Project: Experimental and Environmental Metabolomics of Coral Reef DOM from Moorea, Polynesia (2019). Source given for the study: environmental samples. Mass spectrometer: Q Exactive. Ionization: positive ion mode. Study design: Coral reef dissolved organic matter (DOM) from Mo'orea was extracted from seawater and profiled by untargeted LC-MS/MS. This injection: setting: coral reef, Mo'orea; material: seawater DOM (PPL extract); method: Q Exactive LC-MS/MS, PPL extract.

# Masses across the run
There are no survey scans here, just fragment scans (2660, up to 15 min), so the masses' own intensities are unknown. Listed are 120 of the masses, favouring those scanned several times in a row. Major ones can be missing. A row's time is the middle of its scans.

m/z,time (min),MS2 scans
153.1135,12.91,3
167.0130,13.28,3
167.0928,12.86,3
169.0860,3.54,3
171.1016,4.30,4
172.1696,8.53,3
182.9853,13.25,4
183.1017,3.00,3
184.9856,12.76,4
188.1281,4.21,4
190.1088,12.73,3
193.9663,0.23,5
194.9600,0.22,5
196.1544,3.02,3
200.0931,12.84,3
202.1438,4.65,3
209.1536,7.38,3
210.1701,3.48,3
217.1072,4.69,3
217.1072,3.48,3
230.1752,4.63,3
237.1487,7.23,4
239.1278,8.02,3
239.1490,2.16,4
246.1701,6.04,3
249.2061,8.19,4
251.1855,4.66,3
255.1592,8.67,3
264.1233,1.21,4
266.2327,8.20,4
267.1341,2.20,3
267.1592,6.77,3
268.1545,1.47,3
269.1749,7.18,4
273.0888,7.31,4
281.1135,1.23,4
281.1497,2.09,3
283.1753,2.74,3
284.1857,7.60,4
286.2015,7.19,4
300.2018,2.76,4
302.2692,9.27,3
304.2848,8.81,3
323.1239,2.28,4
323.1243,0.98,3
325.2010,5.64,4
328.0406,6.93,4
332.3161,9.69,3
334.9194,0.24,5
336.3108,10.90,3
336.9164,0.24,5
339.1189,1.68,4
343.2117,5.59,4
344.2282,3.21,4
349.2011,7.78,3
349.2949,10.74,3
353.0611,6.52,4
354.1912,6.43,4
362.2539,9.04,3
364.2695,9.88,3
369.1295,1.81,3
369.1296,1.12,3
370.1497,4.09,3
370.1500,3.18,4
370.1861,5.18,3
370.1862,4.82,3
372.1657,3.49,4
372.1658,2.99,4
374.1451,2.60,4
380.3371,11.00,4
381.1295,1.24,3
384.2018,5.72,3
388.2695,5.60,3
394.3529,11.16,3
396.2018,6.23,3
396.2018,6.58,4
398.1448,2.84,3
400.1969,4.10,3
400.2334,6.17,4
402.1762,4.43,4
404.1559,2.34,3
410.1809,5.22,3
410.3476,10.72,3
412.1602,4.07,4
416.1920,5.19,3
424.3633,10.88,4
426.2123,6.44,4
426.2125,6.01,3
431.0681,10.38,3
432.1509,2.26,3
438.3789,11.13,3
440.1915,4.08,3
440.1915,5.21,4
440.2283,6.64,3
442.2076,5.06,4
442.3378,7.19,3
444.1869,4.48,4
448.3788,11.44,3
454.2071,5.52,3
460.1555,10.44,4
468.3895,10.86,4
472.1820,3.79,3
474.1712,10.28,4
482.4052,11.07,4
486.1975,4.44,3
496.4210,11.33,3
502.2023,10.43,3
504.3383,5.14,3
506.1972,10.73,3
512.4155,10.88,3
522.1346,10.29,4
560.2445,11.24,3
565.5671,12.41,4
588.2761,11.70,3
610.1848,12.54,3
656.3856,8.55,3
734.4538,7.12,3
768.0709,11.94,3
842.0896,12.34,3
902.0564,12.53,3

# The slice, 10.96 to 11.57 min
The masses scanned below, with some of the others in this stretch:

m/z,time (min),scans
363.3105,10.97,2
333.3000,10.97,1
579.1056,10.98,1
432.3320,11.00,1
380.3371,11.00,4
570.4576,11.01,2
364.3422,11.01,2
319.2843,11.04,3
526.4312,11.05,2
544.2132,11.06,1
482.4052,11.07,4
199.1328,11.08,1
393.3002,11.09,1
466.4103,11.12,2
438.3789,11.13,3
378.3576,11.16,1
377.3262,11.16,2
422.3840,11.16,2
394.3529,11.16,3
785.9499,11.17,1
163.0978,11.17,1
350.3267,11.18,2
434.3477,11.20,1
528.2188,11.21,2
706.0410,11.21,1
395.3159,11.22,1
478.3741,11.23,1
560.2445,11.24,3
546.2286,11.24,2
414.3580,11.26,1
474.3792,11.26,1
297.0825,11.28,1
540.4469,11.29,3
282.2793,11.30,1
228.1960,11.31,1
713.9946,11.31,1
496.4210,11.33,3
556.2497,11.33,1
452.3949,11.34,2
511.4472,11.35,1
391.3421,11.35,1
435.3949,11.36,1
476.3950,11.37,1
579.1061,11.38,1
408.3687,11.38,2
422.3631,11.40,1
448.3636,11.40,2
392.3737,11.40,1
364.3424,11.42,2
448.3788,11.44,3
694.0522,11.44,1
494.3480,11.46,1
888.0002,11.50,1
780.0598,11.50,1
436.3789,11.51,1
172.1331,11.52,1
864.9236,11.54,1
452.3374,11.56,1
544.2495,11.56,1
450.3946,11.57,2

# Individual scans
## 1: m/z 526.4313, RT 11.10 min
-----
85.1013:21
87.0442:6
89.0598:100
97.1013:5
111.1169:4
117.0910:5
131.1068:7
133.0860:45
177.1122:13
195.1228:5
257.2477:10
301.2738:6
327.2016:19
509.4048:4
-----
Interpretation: C27H60NO8+; most likely C27H56O8 as [M+NH4]+. No structure assigned. Confidence 0.96. Class: Organooxygen compounds.
Candidates for C27H56O8 [M+NH4]+, with the chance of each: CCCCCCCCCCCCCOCCOCCOCCOCCOCCOCCOCCO 19%; CCCCCCCCCCCC(C)OCCOCCOCCOCCOCCOCCOCCO (in silico) 10%; something else 71%
Annotated peaks: 85.1013 C6H13+; 87.0442 C4H7O2+; 97.1013 C7H13+; 111.1169 C8H15+; 117.0910 C6H13O2+; 131.1068 C7H15O2+; 195.1228 C8H19O5+; 257.2477 C16H33O2+; 327.2016 C14H31O8+

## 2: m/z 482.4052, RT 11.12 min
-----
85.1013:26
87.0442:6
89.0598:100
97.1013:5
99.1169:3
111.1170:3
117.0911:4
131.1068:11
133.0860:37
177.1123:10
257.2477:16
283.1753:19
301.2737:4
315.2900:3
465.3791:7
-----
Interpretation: C25H56NO7+; most likely C25H52O7 as [M+NH4]+. No structure assigned. Confidence 0.96. Class: Organooxygen compounds.
Annotated peaks: 85.1013 C6H13+; 87.0442 C4H7O2+; 97.1013 C7H13+; 131.1068 C7H15O2+; 257.2477 C16H33O2+; 283.1753 C12H27O7+; 465.3791 C25H53O7+ (loss of NH3)

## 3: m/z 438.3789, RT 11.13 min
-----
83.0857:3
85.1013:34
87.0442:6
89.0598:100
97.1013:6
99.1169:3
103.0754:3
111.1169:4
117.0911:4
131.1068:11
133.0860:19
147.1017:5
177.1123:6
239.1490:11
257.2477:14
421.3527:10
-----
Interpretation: C23H52NO6+; most likely C23H48O6 as [M+NH4]+. No structure assigned. Confidence 0.95. Class: Organooxygen compounds.
Annotated peaks: 85.1013 C6H13+; 87.0442 C4H7O2+; 97.1013 C7H13+; 111.1169 C8H15+; 131.1068 C7H15O2+; 147.1017 C7H15O3+; 239.1490 C10H23O6+; 421.3527 C23H49O6+ (loss of NH3)

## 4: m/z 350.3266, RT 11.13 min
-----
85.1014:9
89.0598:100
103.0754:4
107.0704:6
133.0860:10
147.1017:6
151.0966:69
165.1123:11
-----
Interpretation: C19H44NO4+; most likely C19H40O4 as [M+NH4]+. No structure assigned. Confidence 0.93. Class: Organooxygen compounds.
Candidates for C19H40O4 [M+NH4]+, with the chance of each: 2-[2-(2-tridecoxyethoxy)ethoxy]ethanol, CCCCCCCCCCCCCOCCOCCOCCO 50%; 2-[2-(2-tridecan-2-yloxyethoxy)ethoxy]ethanol, CCCCCCCCCCCC(C)OCCOCCOCCO 9%; something else 41%
Annotated peaks: 85.1014 C6H13+; 103.0754 C5H11O2+; 107.0704 C4H11O3+; 147.1017 C7H15O3+; 151.0966 C6H15O4+; 165.1123 C7H17O4+

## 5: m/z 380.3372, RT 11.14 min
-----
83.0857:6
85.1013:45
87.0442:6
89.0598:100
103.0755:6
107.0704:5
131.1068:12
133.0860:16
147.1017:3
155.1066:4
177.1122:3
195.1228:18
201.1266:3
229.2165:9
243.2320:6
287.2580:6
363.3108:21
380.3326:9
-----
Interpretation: [M+NH4]+ of C20H42O5: 3,6,9,12-Tetraoxatetracosan-1-ol, CCCCCCCCCCCCOCCOCCOCCOCCO, or an isomer much like it. Confidence 0.91. Class: Organooxygen compounds.
Candidates for C20H42O5 [M+NH4]+, with the chance of each: 3,6,9,12-Tetraoxatetracosan-1-ol, CCCCCCCCCCCCOCCOCCOCCOCCO 32%; CCCCCCCCCCOCCOCCOCC(C)OCC(C)O (in silico) 7%; something else 61%
Annotated peaks: 83.0857 C6H11+; 85.1013 C6H13+; 87.0442 C4H7O2+; 103.0755 C5H11O2+; 107.0704 C4H11O3+; 131.1068 C7H15O2+; 195.1228 C8H19O5+; 287.2580 C17H35O3+; 363.3108 C20H43O5+ (loss of NH3)

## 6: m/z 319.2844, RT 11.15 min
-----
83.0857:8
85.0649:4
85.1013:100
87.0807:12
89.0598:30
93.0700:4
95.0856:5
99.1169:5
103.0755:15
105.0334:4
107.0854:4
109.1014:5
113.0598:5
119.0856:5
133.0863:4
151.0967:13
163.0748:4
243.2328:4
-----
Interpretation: C18H39O4+; most likely C18H38O4 as [M+H]+. No structure assigned. Confidence 0.93. Class: Organooxygen compounds.
Candidates for C18H38O4 [M+H]+, with the chance of each: Triethylene Glycol Monododecyl Ether, CCCCCCCCCCCCOCCOCCOCCO 18%; 2-[2-[2-(3-methylundecoxy)ethoxy]ethoxy]ethanol, CCCCCCCCC(C)CCOCCOCCOCCO 4%; something else 78%
Annotated peaks: 83.0857 C6H11+; 85.0649 C5H9O+; 85.1013 C6H13+; 87.0807 C5H11O+; 95.0856 C7H11+; 99.1169 C7H15+; 103.0755 C5H11O2+; 109.1014 C8H13+; 113.0598 C6H9O2+; 119.0856 C9H11+; 151.0967 C6H15O4+

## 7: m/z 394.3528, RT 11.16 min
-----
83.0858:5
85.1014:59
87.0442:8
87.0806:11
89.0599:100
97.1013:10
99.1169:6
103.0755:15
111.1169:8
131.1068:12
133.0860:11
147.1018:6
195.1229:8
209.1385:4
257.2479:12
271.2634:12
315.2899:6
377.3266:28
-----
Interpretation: C21H48NO5+; most likely C21H44O5 as [M+NH4]+. No structure assigned. Confidence 0.98. Class: Organooxygen compounds.
Candidates for C21H44O5 [M+NH4]+, with the chance of each: 2-[2-[2-(2-tridecoxyethoxy)ethoxy]ethoxy]ethanol, CCCCCCCCCCCCCOCCOCCOCCOCCO 27%; CCCCCCCCCCCCOCCCOCCOCCOCCO (in silico) 4%; something else 69%
Annotated peaks: 83.0858 C6H11+; 85.1014 C6H13+; 87.0442 C4H7O2+; 87.0806 C5H11O+; 97.1013 C7H13+; 99.1169 C7H15+; 103.0755 C5H11O2+; 111.1169 C8H15+; 131.1068 C7H15O2+; 147.1018 C7H15O3+; 195.1229 C8H19O5+; 315.2899 C19H39O3+; 377.3266 C21H45O5+ (loss of NH3)

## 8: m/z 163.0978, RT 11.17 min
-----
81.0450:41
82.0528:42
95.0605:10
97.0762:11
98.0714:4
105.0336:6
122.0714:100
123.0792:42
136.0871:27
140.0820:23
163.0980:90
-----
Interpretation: The ion is C8H11N4+. Confidence 1.00.
Annotated peaks: 81.0450 C4H5N2+ (loss of C4H6N2); 95.0605 C5H7N2+ (loss of C3H4N2); 97.0762 C5H9N2+ (loss of C3H2N2); 122.0714 C6H8N3+ (loss of C2H3N); 123.0792 C6H9N3+•; 136.0871 C7H10N3+ (loss of HCN); 163.0980 C8H11N4+ (precursor)

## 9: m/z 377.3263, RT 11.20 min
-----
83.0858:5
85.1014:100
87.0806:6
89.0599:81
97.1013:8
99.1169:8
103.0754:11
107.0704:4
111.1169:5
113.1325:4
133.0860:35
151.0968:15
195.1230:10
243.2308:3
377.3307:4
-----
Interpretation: Appears at about the same time as scan 7, and the two masses fit one molecule, C21H44O5, as [M+NH4]+ there and [M+H]+ here. The ion is then C21H45O5+.
Annotated peaks: 83.0858 C6H11+; 85.1014 C6H13+; 87.0806 C5H11O+; 97.1013 C7H13+; 99.1169 C7H15+; 103.0754 C5H11O2+; 111.1169 C8H15+; 151.0968 C6H15O4+; 195.1230 C8H19O5+; 377.3307 C21H45O5+ (precursor)

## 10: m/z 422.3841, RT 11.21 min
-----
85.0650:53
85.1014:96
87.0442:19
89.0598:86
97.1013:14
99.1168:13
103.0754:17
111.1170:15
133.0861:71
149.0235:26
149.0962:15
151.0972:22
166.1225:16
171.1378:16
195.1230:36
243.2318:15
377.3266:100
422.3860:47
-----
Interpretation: C23H52NO5+; most likely C23H48O5 as [M+NH4]+. No structure assigned. Confidence 0.93. Class: Organooxygen compounds.
Candidates for C23H48O5 [M+NH4]+, with the chance of each: 2-[2-[2-(2-pentadecoxyethoxy)ethoxy]ethoxy]ethanol, CCCCCCCCCCCCCCCOCCOCCOCCOCCO 6%; CCCCCCCCCCCCOCCOCCOCCOCCOC(C)C 5%; something else 89%
Annotated peaks: 85.0650 C5H9O+; 85.1014 C6H13+; 87.0442 C4H7O2+; 97.1013 C7H13+; 99.1168 C7H15+; 103.0754 C5H11O2+; 111.1170 C8H15+; 149.0962 C10H13O+; 151.0972 C6H15O4+; 166.1225 C10H16NO+; 171.1378 C10H19O2+; 195.1230 C8H19O5+; 377.3266 C21H45O5+ (loss of C2H7N); 422.3860 C23H52NO5+ (precursor)

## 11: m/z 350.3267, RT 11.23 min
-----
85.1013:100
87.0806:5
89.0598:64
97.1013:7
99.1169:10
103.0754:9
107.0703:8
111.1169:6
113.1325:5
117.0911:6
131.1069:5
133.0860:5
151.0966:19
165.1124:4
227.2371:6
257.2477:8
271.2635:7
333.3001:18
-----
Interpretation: C19H44NO4+; most likely C19H40O4 as [M+NH4]+. No structure assigned. Confidence 0.95. Class: Organooxygen compounds.
Candidates for C19H40O4 [M+NH4]+, with the chance of each: 2-[2-(2-tridecoxyethoxy)ethoxy]ethanol, CCCCCCCCCCCCCOCCOCCOCCO 46%; 2-[2-[2-(11-methyldodecoxy)ethoxy]ethoxy]ethanol, CC(C)CCCCCCCCCCOCCOCCOCCO 5%; CCCCCCCCCCCCOCCCOCCOCCO (in silico) 3%; something else 46%
Annotated peaks: 85.1013 C6H13+; 87.0806 C5H11O+; 97.1013 C7H13+; 99.1169 C7H15+; 103.0754 C5H11O2+; 107.0703 C4H11O3+; 111.1169 C8H15+; 113.1325 C8H17+; 117.0911 C6H13O2+; 131.1069 C7H15O2+; 151.0966 C6H15O4+; 165.1124 C7H17O4+; 257.2477 C16H33O2+; 271.2635 C17H35O2+; 333.3001 C19H41O4+ (loss of NH3)

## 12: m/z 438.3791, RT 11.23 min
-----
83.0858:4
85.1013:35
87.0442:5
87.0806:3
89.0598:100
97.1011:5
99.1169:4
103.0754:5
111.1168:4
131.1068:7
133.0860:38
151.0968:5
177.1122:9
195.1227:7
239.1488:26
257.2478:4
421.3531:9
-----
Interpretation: C23H52NO6+; most likely C23H48O6 as [M+NH4]+. No structure assigned. Confidence 0.96. Class: Organooxygen compounds.
Annotated peaks: 85.1013 C6H13+; 87.0442 C4H7O2+; 97.1011 C7H13+; 103.0754 C5H11O2+; 131.1068 C7H15O2+; 151.0968 C6H15O4+; 195.1227 C8H19O5+; 239.1488 C10H23O6+; 421.3531 C23H49O6+ (loss of NH3)

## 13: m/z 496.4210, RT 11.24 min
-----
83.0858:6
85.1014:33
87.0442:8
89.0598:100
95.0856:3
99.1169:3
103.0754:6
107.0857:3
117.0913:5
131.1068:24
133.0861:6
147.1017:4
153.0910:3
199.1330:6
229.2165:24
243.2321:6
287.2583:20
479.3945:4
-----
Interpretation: C26H58NO7+; most likely C26H54O7 as [M+NH4]+. No structure assigned. Confidence 0.98. Class: Organooxygen compounds.
Annotated peaks: 83.0858 C6H11+; 85.1014 C6H13+; 87.0442 C4H7O2+; 103.0754 C5H11O2+; 117.0913 C6H13O2+; 131.1068 C7H15O2+; 147.1017 C7H15O3+; 199.1330 C11H19O3+; 229.2165 C14H29O2+; 243.2321 C15H31O2+

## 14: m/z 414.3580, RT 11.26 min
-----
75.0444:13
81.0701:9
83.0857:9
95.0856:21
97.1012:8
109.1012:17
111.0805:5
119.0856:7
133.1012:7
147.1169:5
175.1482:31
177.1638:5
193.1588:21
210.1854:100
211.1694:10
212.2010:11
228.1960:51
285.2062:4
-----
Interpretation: Tentative composition C24H48NO4+. Confidence 0.85.
Annotated peaks: 75.0444 C3H7O2+; 81.0701 C6H9+; 83.0857 C6H11+; 95.0856 C7H11+; 97.1012 C7H13+; 109.1012 C8H13+; 111.0805 C7H11O+; 119.0856 C9H11+; 133.1012 C10H13+; 147.1169 C11H15+; 175.1482 C13H19+; 177.1638 C13H21+; 193.1588 C13H21O+; 210.1854 C13H24NO+; 211.1694 C13H23O2+; 212.2010 C13H26NO+; 228.1960 C13H26NO2+; 285.2062 C16H29O4+

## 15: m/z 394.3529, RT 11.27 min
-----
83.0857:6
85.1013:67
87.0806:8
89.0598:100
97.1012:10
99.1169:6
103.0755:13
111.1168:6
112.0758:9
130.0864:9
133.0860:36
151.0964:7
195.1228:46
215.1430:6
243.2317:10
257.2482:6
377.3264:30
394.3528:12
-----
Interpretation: C21H48NO5+; most likely C21H44O5 as [M+NH4]+. No structure assigned. Confidence 0.98. Class: Organooxygen compounds.
Candidates for C21H44O5 [M+NH4]+, with the chance of each: 2-[2-[2-(2-tridecoxyethoxy)ethoxy]ethoxy]ethanol, CCCCCCCCCCCCCOCCOCCOCCOCCO 27%; CCCCCCCCCCCCOCCCOCCOCCOCCO (in silico) 4%; something else 69%
Annotated peaks: 83.0857 C6H11+; 85.1013 C6H13+; 87.0806 C5H11O+; 97.1012 C7H13+; 99.1169 C7H15+; 103.0755 C5H11O2+; 111.1168 C8H15+; 151.0964 C6H15O4+; 195.1228 C8H19O5+; 377.3264 C21H45O5+ (loss of NH3); 394.3528 C21H48NO5+ (precursor)

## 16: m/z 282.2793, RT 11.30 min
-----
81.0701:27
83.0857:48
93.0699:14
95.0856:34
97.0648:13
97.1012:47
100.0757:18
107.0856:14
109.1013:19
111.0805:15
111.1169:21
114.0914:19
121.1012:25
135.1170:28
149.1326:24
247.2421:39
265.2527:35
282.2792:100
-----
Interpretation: The ion is C18H36NO+. Confidence 1.00. Class: Fatty Acyls.
Annotated peaks: 81.0701 C6H9+; 83.0857 C6H11+; 93.0699 C7H9+; 95.0856 C7H11+; 97.0648 C6H9O+; 97.1012 C7H13+; 100.0757 C5H10NO+; 107.0856 C8H11+; 109.1013 C8H13+; 111.0805 C7H11O+; 111.1169 C8H15+; 114.0914 C6H12NO+; 121.1012 C9H13+; 135.1170 C10H15+; 149.1326 C11H17+; 247.2421 C18H31+ (loss of H2O + NH3); 265.2527 C18H33O+ (loss of NH3); 282.2792 C18H36NO+ (precursor)

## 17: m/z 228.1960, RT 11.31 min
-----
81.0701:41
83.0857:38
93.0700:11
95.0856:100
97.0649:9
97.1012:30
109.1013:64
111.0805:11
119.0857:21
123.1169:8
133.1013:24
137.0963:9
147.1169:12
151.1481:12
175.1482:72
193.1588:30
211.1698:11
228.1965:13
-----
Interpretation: The ion is C13H26NO2+. Confidence 1.00. Class: Fatty Acyls.
Annotated peaks: 81.0701 C6H9+; 83.0857 C6H11+; 93.0700 C7H9+; 95.0856 C7H11+; 97.0649 C6H9O+; 97.1012 C7H13+; 109.1013 C8H13+; 111.0805 C7H11O+; 119.0857 C9H11+; 123.1169 C9H15+; 133.1013 C10H13+; 147.1169 C11H15+; 151.1481 C11H19+ (loss of C2H7NO2); 175.1482 C13H19+ (loss of 2 H2O + NH3); 193.1588 C13H21O+ (loss of H2O + NH3); 211.1698 C13H23O2+ (loss of NH3); 228.1965 C13H26NO2+ (precursor)

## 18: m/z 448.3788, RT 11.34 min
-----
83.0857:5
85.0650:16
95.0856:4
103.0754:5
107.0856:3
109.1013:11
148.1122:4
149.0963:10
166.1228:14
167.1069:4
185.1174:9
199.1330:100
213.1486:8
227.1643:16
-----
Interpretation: The ion is C28H50NO3+. Confidence 0.91.
Annotated peaks: 83.0857 C6H11+; 85.0650 C5H9O+; 95.0856 C7H11+; 103.0754 C5H11O2+; 109.1013 C8H13+; 149.0963 C10H13O+; 166.1228 C10H16NO+; 185.1174 C10H17O3+; 199.1330 C11H19O3+; 213.1486 C12H21O3+; 227.1643 C13H23O3+

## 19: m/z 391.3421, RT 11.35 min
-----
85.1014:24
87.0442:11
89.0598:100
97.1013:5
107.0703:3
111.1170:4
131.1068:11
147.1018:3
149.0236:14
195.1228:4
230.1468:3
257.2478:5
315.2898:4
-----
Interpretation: C22H47O5+; most likely C22H46O5 as [M+H]+. No structure assigned. Confidence 0.98. Class: Organooxygen compounds.
Candidates for C22H46O5 [M+H]+, with the chance of each: CCCCCCCCCCCCOCCOCCOCC(C)OCC(C)O (in silico) 13%; CCCCCCCCCCCCOCC(C)OCC(C)OCCOCCO 11%; something else 76%
Annotated peaks: 85.1014 C6H13+; 87.0442 C4H7O2+; 97.1013 C7H13+; 131.1068 C7H15O2+; 195.1228 C8H19O5+; 257.2478 C16H33O2+

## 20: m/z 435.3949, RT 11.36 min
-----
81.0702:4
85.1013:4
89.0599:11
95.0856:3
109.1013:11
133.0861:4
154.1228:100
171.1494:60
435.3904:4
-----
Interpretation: The ion is C27H51N2O2+. Confidence 1.00.
Annotated peaks: 81.0702 C6H9+; 109.1013 C8H13+; 154.1228 C9H16NO+; 171.1494 C9H19N2O+; 435.3904 C27H51N2O2+ (precursor)

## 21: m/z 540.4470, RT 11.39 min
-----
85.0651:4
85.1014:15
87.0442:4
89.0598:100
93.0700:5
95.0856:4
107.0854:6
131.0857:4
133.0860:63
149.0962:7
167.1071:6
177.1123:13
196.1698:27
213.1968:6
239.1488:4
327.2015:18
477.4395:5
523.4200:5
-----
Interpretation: The ion is C28H62NO8+. Confidence 0.99. Class: Organooxygen compounds.
Annotated peaks: 85.0651 C5H9O+; 85.1014 C6H13+; 87.0442 C4H7O2+; 93.0700 C7H9+; 95.0856 C7H11+; 107.0854 C8H11+; 131.0857 C10H11+; 149.0962 C10H13O+; 167.1071 C10H15O2+; 196.1698 C12H22NO+; 239.1488 C10H23O6+; 327.2015 C14H31O8+; 523.4200 C28H59O8+ (loss of NH3)

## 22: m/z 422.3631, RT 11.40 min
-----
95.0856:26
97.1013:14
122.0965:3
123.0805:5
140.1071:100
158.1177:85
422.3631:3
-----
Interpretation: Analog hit: FA 18:1 amide of gamma-aminobutyric acid | [M+H]+ | delta +54.0470 | +C4H6. (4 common, 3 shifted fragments) Ion C26H48NO3+, neutral C26H47NO3. The scaffold is a hypothesis.
Annotated peaks: 95.0856 C7H11+; 97.1013 C7H13+; 123.0805 C8H11O+; 140.1071 C8H14NO+; 158.1177 C8H16NO2+; 422.3631 C26H48NO3+ (precursor)

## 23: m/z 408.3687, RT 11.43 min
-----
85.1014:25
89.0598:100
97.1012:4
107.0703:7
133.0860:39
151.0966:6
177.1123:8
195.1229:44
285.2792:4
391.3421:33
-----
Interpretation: Elutes with scan 19, and the two masses fit one molecule, C22H46O5, as [M+H]+ there and [M+NH4]+ here. [M+NH4]+ of C22H46O5; a weak lead is 2-[2-[2-(2-tetradecoxyethoxy)ethoxy]ethoxy]ethanol, CCCCCCCCCCCCCCOCCOCCOCCOCCO or something close to it. Confidence 0.69. Class: Organooxygen compounds.
Annotated peaks: 85.1014 C6H13+; 107.0703 C4H11O3+; 151.0966 C6H15O4+; 195.1229 C8H19O5+; 391.3421 C22H47O5+ (loss of NH3)

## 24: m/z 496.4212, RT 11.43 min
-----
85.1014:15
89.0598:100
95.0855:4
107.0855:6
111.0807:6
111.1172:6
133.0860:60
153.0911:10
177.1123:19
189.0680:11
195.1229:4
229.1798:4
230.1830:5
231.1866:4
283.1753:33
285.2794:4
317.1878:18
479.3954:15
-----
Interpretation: C26H58NO7+; most likely C26H54O7 as [M+NH4]+. No structure assigned. Confidence 0.96. Class: Organooxygen compounds.
Candidates for C26H54O7 [M+NH4]+, with the chance of each: 3,6,9,12,15,18-Hexaoxadotriacontan-1-ol, CCCCCCCCCCCCCCOCCOCCOCCOCCOCCOCCO 55%; something else 45%
Annotated peaks: 85.1014 C6H13+; 107.0855 C8H11+; 111.0807 C7H11O+; 111.1172 C8H15+; 153.0911 C9H13O2+; 229.1798 C13H25O3+; 283.1753 C12H27O7+; 479.3954 C26H55O7+ (loss of NH3)

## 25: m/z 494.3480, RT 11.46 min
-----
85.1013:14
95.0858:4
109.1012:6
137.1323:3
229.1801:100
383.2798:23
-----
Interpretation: Precursor ion composition C28H48NO6+; no structure assigned.
Annotated peaks: 85.1013 C6H13+; 95.0858 C7H11+; 109.1012 C8H13+; 229.1801 C13H25O3+; 383.2798 C22H39O5+

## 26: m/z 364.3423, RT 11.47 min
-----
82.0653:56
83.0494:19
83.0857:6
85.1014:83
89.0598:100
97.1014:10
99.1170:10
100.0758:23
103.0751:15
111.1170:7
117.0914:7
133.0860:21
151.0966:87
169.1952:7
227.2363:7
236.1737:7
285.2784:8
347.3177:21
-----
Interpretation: The ion is C20H46NO4+. Confidence 1.00. Class: Organooxygen compounds.
Annotated peaks: 83.0494 C5H7O+; 83.0857 C6H11+; 85.1014 C6H13+; 97.1014 C7H13+; 99.1170 C7H15+; 103.0751 C5H11O2+; 111.1170 C8H15+; 117.0914 C6H13O2+; 151.0966 C6H15O4+; 169.1952 C12H25+; 285.2784 C18H37O2+

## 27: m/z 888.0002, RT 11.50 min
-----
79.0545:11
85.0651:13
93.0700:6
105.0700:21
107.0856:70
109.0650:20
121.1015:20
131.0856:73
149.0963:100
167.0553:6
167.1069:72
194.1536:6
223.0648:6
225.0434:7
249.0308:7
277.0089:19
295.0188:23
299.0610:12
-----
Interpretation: By mass alone: 167.1069 C10H15O2+, 149.0963 C10H13O+, 131.0856 C10H11+, 121.1015 C9H13+, 109.0650 C7H9O+, 107.0856 C8H11+, 105.0700 C8H9+, 93.0700 C7H9+, 85.0651 C5H9O+, 79.0545 C6H7+.

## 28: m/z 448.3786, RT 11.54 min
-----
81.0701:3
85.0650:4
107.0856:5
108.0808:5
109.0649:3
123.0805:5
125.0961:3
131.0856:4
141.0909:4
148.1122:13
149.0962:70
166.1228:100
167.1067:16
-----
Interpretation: The ion is C28H50NO3+. Confidence 0.99.
Annotated peaks: 85.0650 C5H9O+; 107.0856 C8H11+; 108.0808 C7H10N+; 123.0805 C8H11O+; 131.0856 C10H11+; 148.1122 C10H14N+; 149.0962 C10H13O+; 166.1228 C10H16NO+; 167.1067 C10H15O2+

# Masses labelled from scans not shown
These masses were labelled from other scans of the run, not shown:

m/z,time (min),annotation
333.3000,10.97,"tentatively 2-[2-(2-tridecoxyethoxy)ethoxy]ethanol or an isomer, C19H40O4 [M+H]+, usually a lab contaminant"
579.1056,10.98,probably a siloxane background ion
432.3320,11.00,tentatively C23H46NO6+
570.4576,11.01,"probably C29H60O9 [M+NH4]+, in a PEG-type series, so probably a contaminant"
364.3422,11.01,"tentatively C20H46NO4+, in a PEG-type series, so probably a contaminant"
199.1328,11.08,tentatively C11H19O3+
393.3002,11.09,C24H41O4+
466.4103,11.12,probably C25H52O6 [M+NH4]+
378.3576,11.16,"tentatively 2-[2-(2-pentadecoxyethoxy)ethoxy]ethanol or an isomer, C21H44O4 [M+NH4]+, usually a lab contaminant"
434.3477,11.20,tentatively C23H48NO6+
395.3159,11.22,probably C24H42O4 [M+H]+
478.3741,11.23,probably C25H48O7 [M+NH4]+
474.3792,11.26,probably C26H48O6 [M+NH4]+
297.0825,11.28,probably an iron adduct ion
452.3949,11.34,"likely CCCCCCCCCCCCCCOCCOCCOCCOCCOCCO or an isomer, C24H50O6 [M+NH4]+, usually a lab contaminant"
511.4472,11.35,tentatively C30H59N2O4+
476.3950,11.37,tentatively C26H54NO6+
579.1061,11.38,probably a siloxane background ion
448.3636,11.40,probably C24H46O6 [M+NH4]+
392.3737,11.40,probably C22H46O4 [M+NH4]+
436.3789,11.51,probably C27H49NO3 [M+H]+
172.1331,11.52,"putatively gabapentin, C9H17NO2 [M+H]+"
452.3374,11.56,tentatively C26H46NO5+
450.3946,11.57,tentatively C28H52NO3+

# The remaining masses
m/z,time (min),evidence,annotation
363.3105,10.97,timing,"probably [M+H]+ of the molecule that gives 380.3371 (3,6,9,12-Tetraoxatetracosan-1-ol or an isomer), usually a lab contaminant"
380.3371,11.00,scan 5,"3,6,9,12-Tetraoxatetracosan-1-ol or an isomer, C20H42O5 [M+NH4]+, usually a lab contaminant"
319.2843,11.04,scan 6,probably C18H38O4 [M+H]+
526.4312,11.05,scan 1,"probably C27H56O8 [M+NH4]+, in a PEG-type series, so probably a contaminant"
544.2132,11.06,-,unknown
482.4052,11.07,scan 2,"probably C25H52O7 [M+NH4]+, in a PEG-type series, so probably a contaminant"
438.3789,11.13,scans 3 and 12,"probably C23H48O6 [M+NH4]+, in a PEG-type series, so probably a contaminant"
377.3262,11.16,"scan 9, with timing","probably [M+H]+ of the molecule that gives 394.3529 (C21H44O5), in a PEG-type series, so probably a contaminant"
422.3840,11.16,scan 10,probably C23H48O5 [M+NH4]+
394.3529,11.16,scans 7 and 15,"probably C21H44O5 [M+NH4]+, in a PEG-type series, so probably a contaminant"
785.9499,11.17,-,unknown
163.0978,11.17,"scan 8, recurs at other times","C8H11N4+ (perhaps background, or a peak's tail)"
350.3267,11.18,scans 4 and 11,"probably C19H40O4 [M+NH4]+, in a PEG-type series, so probably a contaminant"
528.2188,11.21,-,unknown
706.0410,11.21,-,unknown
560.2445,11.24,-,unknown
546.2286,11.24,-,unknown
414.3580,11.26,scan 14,tentatively C24H48NO4+
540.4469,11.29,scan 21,"C28H62NO8+, in a PEG-type series, so probably a contaminant"
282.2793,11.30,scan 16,C18H36NO+
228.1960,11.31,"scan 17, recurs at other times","C13H26NO2+ (perhaps background, or a peak's tail)"
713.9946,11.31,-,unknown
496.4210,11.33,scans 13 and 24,"probably C26H54O7 [M+NH4]+, in a PEG-type series, so probably a contaminant"
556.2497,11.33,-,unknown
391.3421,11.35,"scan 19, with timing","probably [M+H]+ of the molecule that gives 408.3687 (C22H46O5), usually a lab contaminant"
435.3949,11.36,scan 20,C27H51N2O2+
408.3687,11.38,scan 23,"tentatively 2-[2-[2-(2-tetradecoxyethoxy)ethoxy]ethoxy]ethanol or an isomer, C22H46O5 [M+NH4]+, usually a lab contaminant"
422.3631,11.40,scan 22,probably C26H47NO3 [M+H]+
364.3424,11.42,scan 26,"C20H46NO4+, in a PEG-type series, so probably a contaminant"
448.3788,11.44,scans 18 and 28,C28H50NO3+
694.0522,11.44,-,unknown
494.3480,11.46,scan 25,C28H48NO6+
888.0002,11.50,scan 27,unknown
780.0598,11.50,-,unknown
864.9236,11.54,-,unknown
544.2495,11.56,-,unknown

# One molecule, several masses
- At 11.00 min, 2 masses probably come from one molecule, 3,6,9,12-Tetraoxatetracosan-1-ol or an isomer (C20H42O5), usually a lab contaminant: 380.3371 [M+NH4]+ and 363.3105 [M+H]+.
- At 11.16 min, 2 masses probably come from one molecule, C21H44O5, in a PEG-type series, so probably a contaminant: 394.3529 [M+NH4]+ and 377.3262 [M+H]+.
- At 11.38 min, 2 masses probably come from one molecule, tentatively 2-[2-[2-(2-tetradecoxyethoxy)ethoxy]ethoxy]ethanol or an isomer (C22H46O5), usually a lab contaminant: 408.3687 [M+NH4]+ and 391.3421 [M+H]+.